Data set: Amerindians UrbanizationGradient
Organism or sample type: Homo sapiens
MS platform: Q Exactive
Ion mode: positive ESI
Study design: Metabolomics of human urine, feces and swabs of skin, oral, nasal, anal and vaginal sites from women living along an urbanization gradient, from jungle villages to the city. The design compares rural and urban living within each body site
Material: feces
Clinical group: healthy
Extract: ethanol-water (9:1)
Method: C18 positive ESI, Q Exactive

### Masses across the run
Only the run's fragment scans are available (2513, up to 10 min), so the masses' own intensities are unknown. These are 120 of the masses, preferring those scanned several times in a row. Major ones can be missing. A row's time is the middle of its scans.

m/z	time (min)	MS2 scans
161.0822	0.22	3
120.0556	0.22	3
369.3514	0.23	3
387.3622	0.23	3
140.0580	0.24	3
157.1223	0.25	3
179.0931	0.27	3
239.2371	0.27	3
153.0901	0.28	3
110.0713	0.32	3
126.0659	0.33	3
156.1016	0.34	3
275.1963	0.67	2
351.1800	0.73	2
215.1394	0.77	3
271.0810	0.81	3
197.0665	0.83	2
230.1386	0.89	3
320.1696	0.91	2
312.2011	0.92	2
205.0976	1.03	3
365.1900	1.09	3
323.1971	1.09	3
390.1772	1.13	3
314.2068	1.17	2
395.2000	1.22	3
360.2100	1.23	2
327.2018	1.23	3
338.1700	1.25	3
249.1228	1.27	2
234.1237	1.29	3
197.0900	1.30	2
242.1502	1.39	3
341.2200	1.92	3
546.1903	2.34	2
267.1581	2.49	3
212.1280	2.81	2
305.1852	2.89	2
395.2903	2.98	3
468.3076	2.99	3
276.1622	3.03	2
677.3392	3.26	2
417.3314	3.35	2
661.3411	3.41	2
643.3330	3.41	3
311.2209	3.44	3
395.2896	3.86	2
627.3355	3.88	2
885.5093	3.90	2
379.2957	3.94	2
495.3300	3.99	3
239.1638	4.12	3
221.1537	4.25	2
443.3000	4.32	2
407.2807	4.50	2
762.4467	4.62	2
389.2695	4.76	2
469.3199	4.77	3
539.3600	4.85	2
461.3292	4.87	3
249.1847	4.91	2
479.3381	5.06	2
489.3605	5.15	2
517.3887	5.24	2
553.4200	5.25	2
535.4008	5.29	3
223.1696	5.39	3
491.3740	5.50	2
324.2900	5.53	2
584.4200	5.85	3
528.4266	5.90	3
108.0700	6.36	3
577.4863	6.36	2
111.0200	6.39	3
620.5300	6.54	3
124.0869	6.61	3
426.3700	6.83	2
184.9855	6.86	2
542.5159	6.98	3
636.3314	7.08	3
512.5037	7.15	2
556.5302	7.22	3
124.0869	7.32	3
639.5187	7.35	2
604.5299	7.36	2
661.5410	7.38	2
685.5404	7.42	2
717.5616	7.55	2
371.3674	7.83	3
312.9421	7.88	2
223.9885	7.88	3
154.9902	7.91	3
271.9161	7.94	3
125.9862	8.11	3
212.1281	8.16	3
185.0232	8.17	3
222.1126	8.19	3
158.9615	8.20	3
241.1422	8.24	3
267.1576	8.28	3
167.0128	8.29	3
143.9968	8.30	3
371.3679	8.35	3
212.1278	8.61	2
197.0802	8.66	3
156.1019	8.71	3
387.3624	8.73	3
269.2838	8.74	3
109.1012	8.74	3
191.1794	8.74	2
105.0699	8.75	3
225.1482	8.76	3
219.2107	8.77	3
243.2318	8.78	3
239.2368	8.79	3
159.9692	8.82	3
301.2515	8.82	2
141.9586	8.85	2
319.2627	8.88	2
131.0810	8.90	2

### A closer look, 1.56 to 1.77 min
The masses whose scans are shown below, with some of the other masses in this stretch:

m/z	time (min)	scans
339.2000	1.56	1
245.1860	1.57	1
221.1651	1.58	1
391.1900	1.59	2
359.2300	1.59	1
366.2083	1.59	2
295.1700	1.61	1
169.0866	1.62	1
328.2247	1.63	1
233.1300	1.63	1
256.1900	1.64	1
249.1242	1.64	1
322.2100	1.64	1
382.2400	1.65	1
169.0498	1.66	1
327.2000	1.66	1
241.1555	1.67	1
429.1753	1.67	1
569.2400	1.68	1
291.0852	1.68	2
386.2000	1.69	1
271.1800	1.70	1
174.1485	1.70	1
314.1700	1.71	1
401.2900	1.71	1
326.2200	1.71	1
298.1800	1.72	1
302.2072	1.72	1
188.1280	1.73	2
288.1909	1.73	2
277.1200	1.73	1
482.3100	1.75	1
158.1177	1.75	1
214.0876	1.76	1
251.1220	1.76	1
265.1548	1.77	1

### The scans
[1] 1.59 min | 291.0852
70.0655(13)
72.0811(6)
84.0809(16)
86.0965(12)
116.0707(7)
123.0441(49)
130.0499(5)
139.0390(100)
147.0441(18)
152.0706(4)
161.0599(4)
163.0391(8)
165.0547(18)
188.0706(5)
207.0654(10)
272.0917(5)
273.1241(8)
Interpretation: Small ions: 116.0707 C5H10NO2+, 86.0965 C5H12N+, 84.0809 C5H10N+, 72.0811 C4H10N+, 70.0655 C4H8N+. Commonly read as 84.0809 (lysine or pipecolate immonium), though other structures fit. No confident formula. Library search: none.

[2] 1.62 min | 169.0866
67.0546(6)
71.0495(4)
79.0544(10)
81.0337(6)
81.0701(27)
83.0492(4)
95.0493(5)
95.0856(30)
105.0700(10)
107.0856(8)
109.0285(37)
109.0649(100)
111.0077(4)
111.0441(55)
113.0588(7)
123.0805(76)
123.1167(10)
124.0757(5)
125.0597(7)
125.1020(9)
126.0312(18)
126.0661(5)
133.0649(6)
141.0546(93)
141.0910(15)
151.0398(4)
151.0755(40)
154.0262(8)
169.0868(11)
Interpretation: The ion is C9H13O3+. Confidence 1.00.
Fragment ions: 67.0546: C5H7+; 71.0495: C4H7O+ (loss of C5H6O2); 79.0544: C6H7+ (loss of C3H6O3); 81.0337: C5H5O+ (loss of C4H8O2); 81.0701: C6H9+ (loss of C3H4O3); 83.0492: C5H7O+ (loss of C4H6O2); 95.0493: C6H7O+ (loss of C3H6O2); 95.0856: C7H11+ (loss of C2H2O3); 105.0700: C8H9+ (loss of CH2O2 + H2O); 107.0856: C8H11+ (loss of CH2O3); 109.0285: C6H5O2+ (loss of C3H8O); 109.0649: C7H9O+ (loss of C2H4O2); 111.0077: C5H3O3+ (loss of C4H10); 111.0441: C6H7O2+ (loss of C3H6O); 113.0588: C6H9O2+ (loss of C3H4O); 123.0805: C8H11O+ (loss of CH2O2); 125.0597: C7H9O2+ (loss of C2H4O); 126.0312: C6H6O3+•; 133.0649: C9H9O+ (loss of 2 H2O); 141.0546: C7H9O3+ (loss of C2H4); 141.0910: C8H13O2+ (loss of CO); 151.0755: C9H11O2+ (loss of H2O); 169.0868: C9H13O3+ precursor

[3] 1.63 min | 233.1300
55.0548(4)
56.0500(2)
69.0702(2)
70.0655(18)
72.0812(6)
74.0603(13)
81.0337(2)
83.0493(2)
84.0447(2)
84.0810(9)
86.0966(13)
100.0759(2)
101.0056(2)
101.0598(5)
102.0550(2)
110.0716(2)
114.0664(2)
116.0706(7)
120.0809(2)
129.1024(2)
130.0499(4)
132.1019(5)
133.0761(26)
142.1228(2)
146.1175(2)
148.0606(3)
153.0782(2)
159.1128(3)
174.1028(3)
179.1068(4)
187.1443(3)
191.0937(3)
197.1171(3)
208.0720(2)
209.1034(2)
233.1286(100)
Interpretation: Ion formula probably C13H17N2O2+. A better scan would help confirm this. Confidence 0.55.
Fragment ions: 55.0548: C4H7+; 56.0500: C3H6N+; 69.0702: C5H9+; 70.0655: C4H8N+; 72.0812: C4H10N+; 74.0603: C3H8NO+; 81.0337: C5H5O+; 83.0493: C5H7O+; 84.0447: C4H6NO+; 84.0810: C5H10N+; 86.0966: C5H12N+; 100.0759: C5H10NO+; 101.0598: C5H9O2+; 102.0550: C4H8NO2+; 116.0706: C5H10NO2+; 120.0809: C8H10N+; 129.1024: C6H13N2O+; 133.0761: C8H9N2+; 179.1068: C11H15O2+ (loss of C2H2N2); 191.0937: C11H13NO2+•; 233.1286: C13H17N2O2+ precursor

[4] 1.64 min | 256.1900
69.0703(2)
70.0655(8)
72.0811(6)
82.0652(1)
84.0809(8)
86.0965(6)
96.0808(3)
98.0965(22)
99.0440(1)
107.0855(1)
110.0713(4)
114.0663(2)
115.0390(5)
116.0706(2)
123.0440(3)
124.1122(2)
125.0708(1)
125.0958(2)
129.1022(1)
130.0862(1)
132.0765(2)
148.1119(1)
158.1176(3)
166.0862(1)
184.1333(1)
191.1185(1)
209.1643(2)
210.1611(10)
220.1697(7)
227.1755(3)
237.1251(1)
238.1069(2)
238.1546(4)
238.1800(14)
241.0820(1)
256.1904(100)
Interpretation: C14H26NO3+; most likely C14H25NO3 as [M+H]+. No structure assigned. Confidence 0.88.
Fragment ions: 69.0703: C5H9+; 70.0655: C4H8N+; 72.0811: C4H10N+; 82.0652: C5H8N+; 84.0809: C5H10N+; 86.0965: C5H12N+; 96.0808: C6H10N+; 98.0965: C6H12N+; 99.0440: C5H7O2+; 107.0855: C8H11+; 115.0390: C5H7O3+; 116.0706: C5H10NO2+; 123.0440: C7H7O2+; 124.1122: C8H14N+; 125.0958: C8H13O+; 130.0862: C6H12NO2+; 158.1176: C8H16NO2+ (loss of C6H10O); 184.1333: C10H18NO2+ (loss of C4H8O); 220.1697: C14H22NO+ (loss of 2 H2O); 238.1800: C14H24NO2+ (loss of H2O); 256.1904: C14H26NO3+ precursor

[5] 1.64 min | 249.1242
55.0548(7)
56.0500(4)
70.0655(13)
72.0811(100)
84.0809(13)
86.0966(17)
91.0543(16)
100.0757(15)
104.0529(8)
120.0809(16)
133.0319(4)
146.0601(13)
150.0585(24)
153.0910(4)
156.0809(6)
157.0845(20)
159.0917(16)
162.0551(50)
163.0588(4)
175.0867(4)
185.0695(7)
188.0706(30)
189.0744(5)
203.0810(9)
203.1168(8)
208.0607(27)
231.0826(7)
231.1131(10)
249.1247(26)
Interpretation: Ion formula probably C13H17N2O3+. A better scan would help confirm this. Confidence 0.67.
Fragment ions: 55.0548: C4H7+; 56.0500: C3H6N+; 70.0655: C4H8N+; 72.0811: C4H10N+; 84.0809: C5H10N+; 86.0966: C5H12N+; 91.0543: C7H7+; 100.0757: C5H10NO+; 120.0809: C8H10N+; 146.0601: C9H8NO+; 153.0910: C9H13O2+ (loss of C4H4N2O); 156.0809: C11H10N+ (loss of C2H7NO3); 159.0917: C10H11N2+ (loss of C3H6O3); 162.0551: C9H8NO2+ (loss of C4H9NO); 175.0867: C10H11N2O+ (loss of C3H6O2); 188.0706: C11H10NO2+ (loss of C2H7NO); 203.0810: C11H11N2O2+ (loss of C2H6O); 203.1168: C12H15N2O+ (loss of CH2O2); 231.1131: C13H15N2O2+ (loss of H2O); 249.1247: C13H17N2O3+ precursor
Possible structures for C13H16N2O3 [M+H]+ (probability): 13% 2-amino-3-[2-(2-hydroxyethyl)-1H-indol-3-yl]propanoic acid, NC(Cc1c(CCO)[nH]c2ccccc12)C(=O)O; 87% not listed

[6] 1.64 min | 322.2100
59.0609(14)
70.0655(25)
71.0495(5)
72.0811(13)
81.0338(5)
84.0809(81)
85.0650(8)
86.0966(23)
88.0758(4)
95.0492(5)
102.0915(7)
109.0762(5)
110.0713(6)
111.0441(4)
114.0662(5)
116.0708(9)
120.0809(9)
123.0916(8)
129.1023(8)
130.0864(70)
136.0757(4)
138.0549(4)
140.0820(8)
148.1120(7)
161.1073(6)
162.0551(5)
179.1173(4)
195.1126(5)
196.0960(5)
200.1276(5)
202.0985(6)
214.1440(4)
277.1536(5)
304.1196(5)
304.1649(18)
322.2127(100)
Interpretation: Small ions: 123.0916 C7H11N2+, 120.0809 C8H10N+, 116.0708 C5H10NO2+, 109.0762 C6H9N2+, 88.0758 C4H10NO+, 86.0966 C5H12N+, 84.0809 C5H10N+, 81.0338 C5H5O+, 72.0811 C4H10N+, 71.0495 C4H7O+, 70.0655 C4H8N+, 59.0609 C2H7N2+. Commonly read as 86.0966 (leucine or isoleucine immonium), 84.0809 (lysine or pipecolate immonium), 70.0655 (proline immonium), though other structures fit. No confident formula. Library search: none.

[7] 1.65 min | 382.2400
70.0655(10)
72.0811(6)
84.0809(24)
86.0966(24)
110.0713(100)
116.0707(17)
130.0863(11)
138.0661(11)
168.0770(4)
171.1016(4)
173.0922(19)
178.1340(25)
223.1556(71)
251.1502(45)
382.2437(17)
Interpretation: Small ions: 116.0707 C5H10NO2+, 86.0966 C5H12N+, 84.0809 C5H10N+, 72.0811 C4H10N+, 70.0655 C4H8N+. Commonly read as 86.0966 (leucine or isoleucine immonium), 84.0809 (lysine or pipecolate immonium), though other structures fit. No confident formula. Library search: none.

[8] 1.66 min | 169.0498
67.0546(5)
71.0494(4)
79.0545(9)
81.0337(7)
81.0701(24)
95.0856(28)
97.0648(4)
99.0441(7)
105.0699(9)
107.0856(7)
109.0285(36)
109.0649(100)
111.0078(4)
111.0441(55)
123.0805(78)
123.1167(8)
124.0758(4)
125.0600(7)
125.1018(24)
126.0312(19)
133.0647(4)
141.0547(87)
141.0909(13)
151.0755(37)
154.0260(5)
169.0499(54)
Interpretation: C8H9O4+; most likely C8H8O4 as [M+H]+. No structure assigned. Confidence 0.95.
Fragment ions: 67.0546: C5H7+; 71.0494: C4H7O+ (loss of C4H2O3); 79.0545: C6H7+ (loss of C2H2O4); 81.0337: C5H5O+ (loss of C3H4O3); 81.0701: C6H9+ (loss of C2O4); 97.0648: C6H9O+ (loss of C2O3); 99.0441: C5H7O2+ (loss of C3H2O2); 109.0285: C6H5O2+ (loss of C2H4O2); 111.0078: C5H3O3+ (loss of C3H6O); 111.0441: C6H7O2+ (loss of C2H2O2); 125.0600: C7H9O2+ (loss of CO2); 126.0312: C6H6O3+•; 141.0547: C7H9O3+ (loss of CO); 169.0499: C8H9O4+ precursor
Possible structures for C8H8O4 [M+H]+ (probability): 18% 2,6-Dimethoxyquinone, COC1=CC(=O)C=C(OC)C1=O; 14% 2,5-Dimethoxy-1,4-benzoquinone, COC1=CC(=O)C(OC)=CC1=O; 5% 4,5-dimethoxycyclohexa-3,5-diene-1,2-dione, COC1=CC(=O)C(=O)C=C1OC; 4% 3,5-dimethoxycyclohexa-3,5-diene-1,2-dione, COC1=CC(=O)C(=O)C(OC)=C1; 59% not listed

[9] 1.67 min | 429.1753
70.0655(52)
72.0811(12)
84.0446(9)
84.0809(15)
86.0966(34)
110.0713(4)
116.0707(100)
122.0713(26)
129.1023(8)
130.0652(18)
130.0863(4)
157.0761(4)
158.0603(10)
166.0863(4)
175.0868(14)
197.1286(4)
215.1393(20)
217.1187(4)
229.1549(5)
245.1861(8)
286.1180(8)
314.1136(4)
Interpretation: Ion formula probably C21H25N4O6+. Confidence 0.69. Class: Carboxylic acids and derivatives.
Fragment ions: 70.0655: C4H8N+; 72.0811: C4H10N+; 84.0446: C4H6NO+; 84.0809: C5H10N+; 86.0966: C5H12N+; 110.0713: C5H8N3+; 116.0707: C5H10NO2+; 122.0713: C6H8N3+; 129.1023: C6H13N2O+; 130.0652: C9H8N+; 130.0863: C6H12NO2+; 157.0761: C10H9N2+; 158.0603: C10H8NO+; 166.0863: C9H12NO2+; 175.0868: C10H11N2O+; 197.1286: C10H17N2O2+; 215.1393: C10H19N2O3+; 217.1187: C9H17N2O4+; 286.1180: C15H16N3O3+; 314.1136: C16H16N3O4+

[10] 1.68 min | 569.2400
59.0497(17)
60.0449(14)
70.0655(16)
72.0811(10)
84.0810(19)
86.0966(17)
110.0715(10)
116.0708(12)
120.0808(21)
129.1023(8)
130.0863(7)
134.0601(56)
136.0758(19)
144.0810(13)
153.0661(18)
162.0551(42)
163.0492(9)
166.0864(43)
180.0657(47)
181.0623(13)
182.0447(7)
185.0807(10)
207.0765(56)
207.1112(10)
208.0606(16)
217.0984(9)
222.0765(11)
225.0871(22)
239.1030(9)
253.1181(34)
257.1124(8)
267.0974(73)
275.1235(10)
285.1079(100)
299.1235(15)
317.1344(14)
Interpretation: Small ions: 144.0810 C10H10N+, 120.0808 C8H10N+, 116.0708 C5H10NO2+, 86.0966 C5H12N+, 84.0810 C5H10N+, 72.0811 C4H10N+, 70.0655 C4H8N+, 60.0449 C2H6NO+, 59.0497 C3H7O+. Commonly read as 120.0808 (phenylalanine immonium), 86.0966 (leucine or isoleucine immonium), 84.0810 (lysine or pipecolate immonium), though other structures fit. No confident formula. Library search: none.

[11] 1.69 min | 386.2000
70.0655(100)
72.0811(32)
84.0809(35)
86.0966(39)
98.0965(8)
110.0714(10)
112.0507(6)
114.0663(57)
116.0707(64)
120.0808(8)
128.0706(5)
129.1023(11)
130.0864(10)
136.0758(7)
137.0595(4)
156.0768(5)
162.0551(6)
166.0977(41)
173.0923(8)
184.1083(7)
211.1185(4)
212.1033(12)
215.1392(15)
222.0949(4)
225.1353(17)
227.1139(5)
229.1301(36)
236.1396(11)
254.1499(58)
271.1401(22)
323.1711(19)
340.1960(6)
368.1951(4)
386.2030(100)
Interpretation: Ion formula probably C16H28N5O6+. Confidence 0.70. Class: Carboxylic acids and derivatives.
Fragment ions: 70.0655: C4H8N+; 72.0811: C4H10N+; 84.0809: C5H10N+; 86.0966: C5H12N+; 98.0965: C6H12N+; 110.0714: C5H8N3+; 112.0507: C4H6N3O+; 114.0663: C4H8N3O+; 116.0707: C5H10NO2+; 120.0808: C8H10N+; 128.0706: C6H10NO2+; 129.1023: C6H13N2O+; 130.0864: C6H12NO2+; 136.0758: C8H10NO+; 137.0595: C8H9O2+; 156.0768: C6H10N3O2+; 162.0551: C9H8NO2+; 166.0977: C8H12N3O+; 173.0923: C7H13N2O3+; 184.1083: C8H14N3O2+; 212.1033: C9H14N3O3+; 215.1392: C10H19N2O3+; 225.1353: C10H17N4O2+; 227.1139: C9H15N4O3+; 229.1301: C9H17N4O3+; 236.1396: C12H18N3O2+; 254.1499: C12H20N3O3+; 271.1401: C11H19N4O4+; 323.1711: C15H23N4O4+ (loss of CH5NO2); 340.1960: C15H26N5O4+ (loss of CH2O2); 368.1951: C16H26N5O5+ (loss of H2O); 386.2030: C16H28N5O6+ precursor

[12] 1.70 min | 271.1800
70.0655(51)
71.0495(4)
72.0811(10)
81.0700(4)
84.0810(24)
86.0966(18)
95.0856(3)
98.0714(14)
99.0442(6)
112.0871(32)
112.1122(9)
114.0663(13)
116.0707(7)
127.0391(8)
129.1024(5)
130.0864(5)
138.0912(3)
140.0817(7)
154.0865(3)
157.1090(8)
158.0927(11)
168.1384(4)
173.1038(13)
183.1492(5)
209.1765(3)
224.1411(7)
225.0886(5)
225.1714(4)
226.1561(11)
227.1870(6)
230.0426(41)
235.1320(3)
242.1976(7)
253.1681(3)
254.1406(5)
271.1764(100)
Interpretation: Small ions: 112.1122 C7H14N+, 95.0856 C7H11+, 86.0966 C5H12N+, 84.0810 C5H10N+, 81.0700 C6H9+, 72.0811 C4H10N+, 71.0495 C4H7O+, 70.0655 C4H8N+. Commonly read as 86.0966 (leucine or isoleucine immonium), 84.0810 (lysine or pipecolate immonium), 70.0655 (proline immonium), though other structures fit. No confident formula. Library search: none.

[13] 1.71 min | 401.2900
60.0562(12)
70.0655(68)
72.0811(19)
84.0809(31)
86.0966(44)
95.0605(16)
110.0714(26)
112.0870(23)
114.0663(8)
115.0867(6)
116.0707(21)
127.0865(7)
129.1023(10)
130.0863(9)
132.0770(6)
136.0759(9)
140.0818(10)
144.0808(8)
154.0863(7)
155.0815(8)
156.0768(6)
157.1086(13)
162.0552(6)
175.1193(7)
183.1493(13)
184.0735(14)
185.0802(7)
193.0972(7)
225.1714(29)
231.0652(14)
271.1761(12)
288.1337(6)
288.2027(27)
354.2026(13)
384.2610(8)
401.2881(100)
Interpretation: Small ions: 144.0808 C10H10N+, 116.0707 C5H10NO2+, 115.0867 C5H11N2O+, 95.0605 C5H7N2+, 86.0966 C5H12N+, 84.0809 C5H10N+, 72.0811 C4H10N+, 70.0655 C4H8N+. Commonly read as 84.0809 (lysine or pipecolate immonium), 70.0655 (proline immonium), though other structures fit. Candidate ion formulas, none certain: C23H37N4O2+ 0.33. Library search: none.

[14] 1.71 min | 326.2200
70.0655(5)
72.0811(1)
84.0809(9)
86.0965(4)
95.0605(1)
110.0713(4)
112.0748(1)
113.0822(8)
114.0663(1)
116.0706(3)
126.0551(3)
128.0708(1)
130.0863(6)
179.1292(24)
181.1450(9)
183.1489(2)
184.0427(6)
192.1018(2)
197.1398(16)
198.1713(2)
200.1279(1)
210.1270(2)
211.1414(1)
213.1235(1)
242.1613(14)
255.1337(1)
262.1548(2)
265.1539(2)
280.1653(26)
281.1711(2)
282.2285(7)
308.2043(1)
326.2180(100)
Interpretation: Ion formula probably C15H28N5O3+. Confidence 0.51.
Fragment ions: 70.0655: C4H8N+; 72.0811: C4H10N+; 84.0809: C5H10N+; 86.0965: C5H12N+; 95.0605: C5H7N2+; 110.0713: C5H8N3+; 113.0822: C4H9N4+; 114.0663: C4H8N3O+; 116.0706: C5H10NO2+; 126.0551: C6H8NO2+; 128.0708: C6H10NO2+; 130.0863: C6H12NO2+; 179.1292: C9H15N4+; 181.1450: C9H17N4+; 192.1018: C11H14NO2+; 197.1398: C9H17N4O+; 198.1713: C9H20N5+; 200.1279: C10H18NO3+; 213.1235: C10H17N2O3+; 242.1613: C10H20N5O2+ (loss of C5H8O); 262.1548: C14H20N3O2+; 265.1539: C14H21N2O3+ (loss of CH7N3); 280.1653: C14H22N3O3+ (loss of CH6N2); 282.2285: C14H28N5O+ (loss of CO2); 326.2180: C15H28N5O3+ precursor

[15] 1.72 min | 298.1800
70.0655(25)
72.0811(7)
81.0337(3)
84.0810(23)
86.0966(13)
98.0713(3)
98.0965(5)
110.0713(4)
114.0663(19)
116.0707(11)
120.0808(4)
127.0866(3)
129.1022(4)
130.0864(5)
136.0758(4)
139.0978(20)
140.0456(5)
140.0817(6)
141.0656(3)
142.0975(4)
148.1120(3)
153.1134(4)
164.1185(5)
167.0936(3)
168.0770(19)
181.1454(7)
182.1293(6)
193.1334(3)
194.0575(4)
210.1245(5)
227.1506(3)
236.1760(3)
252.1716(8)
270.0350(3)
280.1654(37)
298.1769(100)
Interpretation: Small ions: 148.1120 C10H14N+, 120.0808 C8H10N+, 116.0707 C5H10NO2+, 98.0965 C6H12N+, 86.0966 C5H12N+, 84.0810 C5H10N+, 72.0811 C4H10N+, 70.0655 C4H8N+. Commonly read as 86.0966 (leucine or isoleucine immonium), 84.0810 (lysine or pipecolate immonium), 70.0655 (proline immonium), though other structures fit. No confident formula. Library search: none.

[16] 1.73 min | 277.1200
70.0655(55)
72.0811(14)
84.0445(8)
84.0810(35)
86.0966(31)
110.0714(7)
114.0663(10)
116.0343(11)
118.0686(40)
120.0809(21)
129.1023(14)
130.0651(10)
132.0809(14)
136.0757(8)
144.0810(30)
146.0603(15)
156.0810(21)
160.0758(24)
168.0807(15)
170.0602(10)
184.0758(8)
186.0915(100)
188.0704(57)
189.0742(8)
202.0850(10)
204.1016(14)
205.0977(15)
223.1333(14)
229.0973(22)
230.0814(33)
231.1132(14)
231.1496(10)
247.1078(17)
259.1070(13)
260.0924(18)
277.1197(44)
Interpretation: C14H17N2O4+; most likely C14H16N2O4 as [M+H]+. No structure assigned. Confidence 0.90.
Fragment ions: 70.0655: C4H8N+; 72.0811: C4H10N+; 84.0445: C4H6NO+; 84.0810: C5H10N+; 86.0966: C5H12N+; 116.0343: C4H6NO3+; 120.0809: C8H10N+; 129.1023: C6H13N2O+; 130.0651: C9H8N+; 132.0809: C9H10N+; 136.0757: C8H10NO+; 144.0810: C10H10N+; 146.0603: C9H8NO+; 156.0810: C11H10N+; 160.0758: C10H10NO+; 168.0807: C12H10N+; 170.0602: C11H8NO+; 184.0758: C12H10NO+ (loss of C2H7NO3); 186.0915: C12H12NO+ (loss of C2H5NO3); 188.0704: C11H10NO2+ (loss of C3H7NO2); 204.1016: C12H14NO2+ (loss of C2H3NO2); 205.0977: C11H13N2O2+ (loss of C3H4O2); 229.0973: C13H13N2O2+ (loss of CH4O2); 230.0814: C13H12NO3+ (loss of CH5NO); 231.1132: C13H15N2O2+ (loss of CH2O2); 247.1078: C13H15N2O3+ (loss of CH2O); 259.1070: C14H15N2O3+ (loss of H2O); 260.0924: C14H14NO4+ (loss of NH3); 277.1197: C14H17N2O4+ precursor

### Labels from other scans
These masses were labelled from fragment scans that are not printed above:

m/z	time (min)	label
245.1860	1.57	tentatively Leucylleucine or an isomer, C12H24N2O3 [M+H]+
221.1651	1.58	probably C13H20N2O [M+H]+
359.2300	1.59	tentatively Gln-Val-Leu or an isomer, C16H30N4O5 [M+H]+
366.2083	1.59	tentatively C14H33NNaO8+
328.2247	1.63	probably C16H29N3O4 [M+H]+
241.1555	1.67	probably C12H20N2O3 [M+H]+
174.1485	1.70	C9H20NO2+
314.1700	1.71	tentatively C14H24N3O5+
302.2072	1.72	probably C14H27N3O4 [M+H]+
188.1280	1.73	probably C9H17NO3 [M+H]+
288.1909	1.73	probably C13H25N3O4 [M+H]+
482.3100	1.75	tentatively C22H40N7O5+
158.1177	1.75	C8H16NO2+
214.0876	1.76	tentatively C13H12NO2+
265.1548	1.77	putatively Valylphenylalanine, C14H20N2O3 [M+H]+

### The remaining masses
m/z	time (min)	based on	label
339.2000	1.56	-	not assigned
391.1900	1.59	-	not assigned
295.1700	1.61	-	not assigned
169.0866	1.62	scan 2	C9H13O3+
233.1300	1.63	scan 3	tentatively C13H17N2O2+
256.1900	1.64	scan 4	probably C14H25NO3 [M+H]+
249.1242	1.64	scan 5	tentatively C13H17N2O3+
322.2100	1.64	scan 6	not assigned
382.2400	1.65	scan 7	not assigned
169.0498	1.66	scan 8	probably C8H8O4 [M+H]+
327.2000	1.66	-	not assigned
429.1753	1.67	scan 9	tentatively C21H25N4O6+
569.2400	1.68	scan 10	not assigned
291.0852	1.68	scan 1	not assigned
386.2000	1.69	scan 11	tentatively C16H28N5O6+
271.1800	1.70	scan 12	not assigned
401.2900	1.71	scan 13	not assigned
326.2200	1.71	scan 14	tentatively C15H28N5O3+
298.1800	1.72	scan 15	not assigned
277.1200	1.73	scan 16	probably C14H16N2O4 [M+H]+
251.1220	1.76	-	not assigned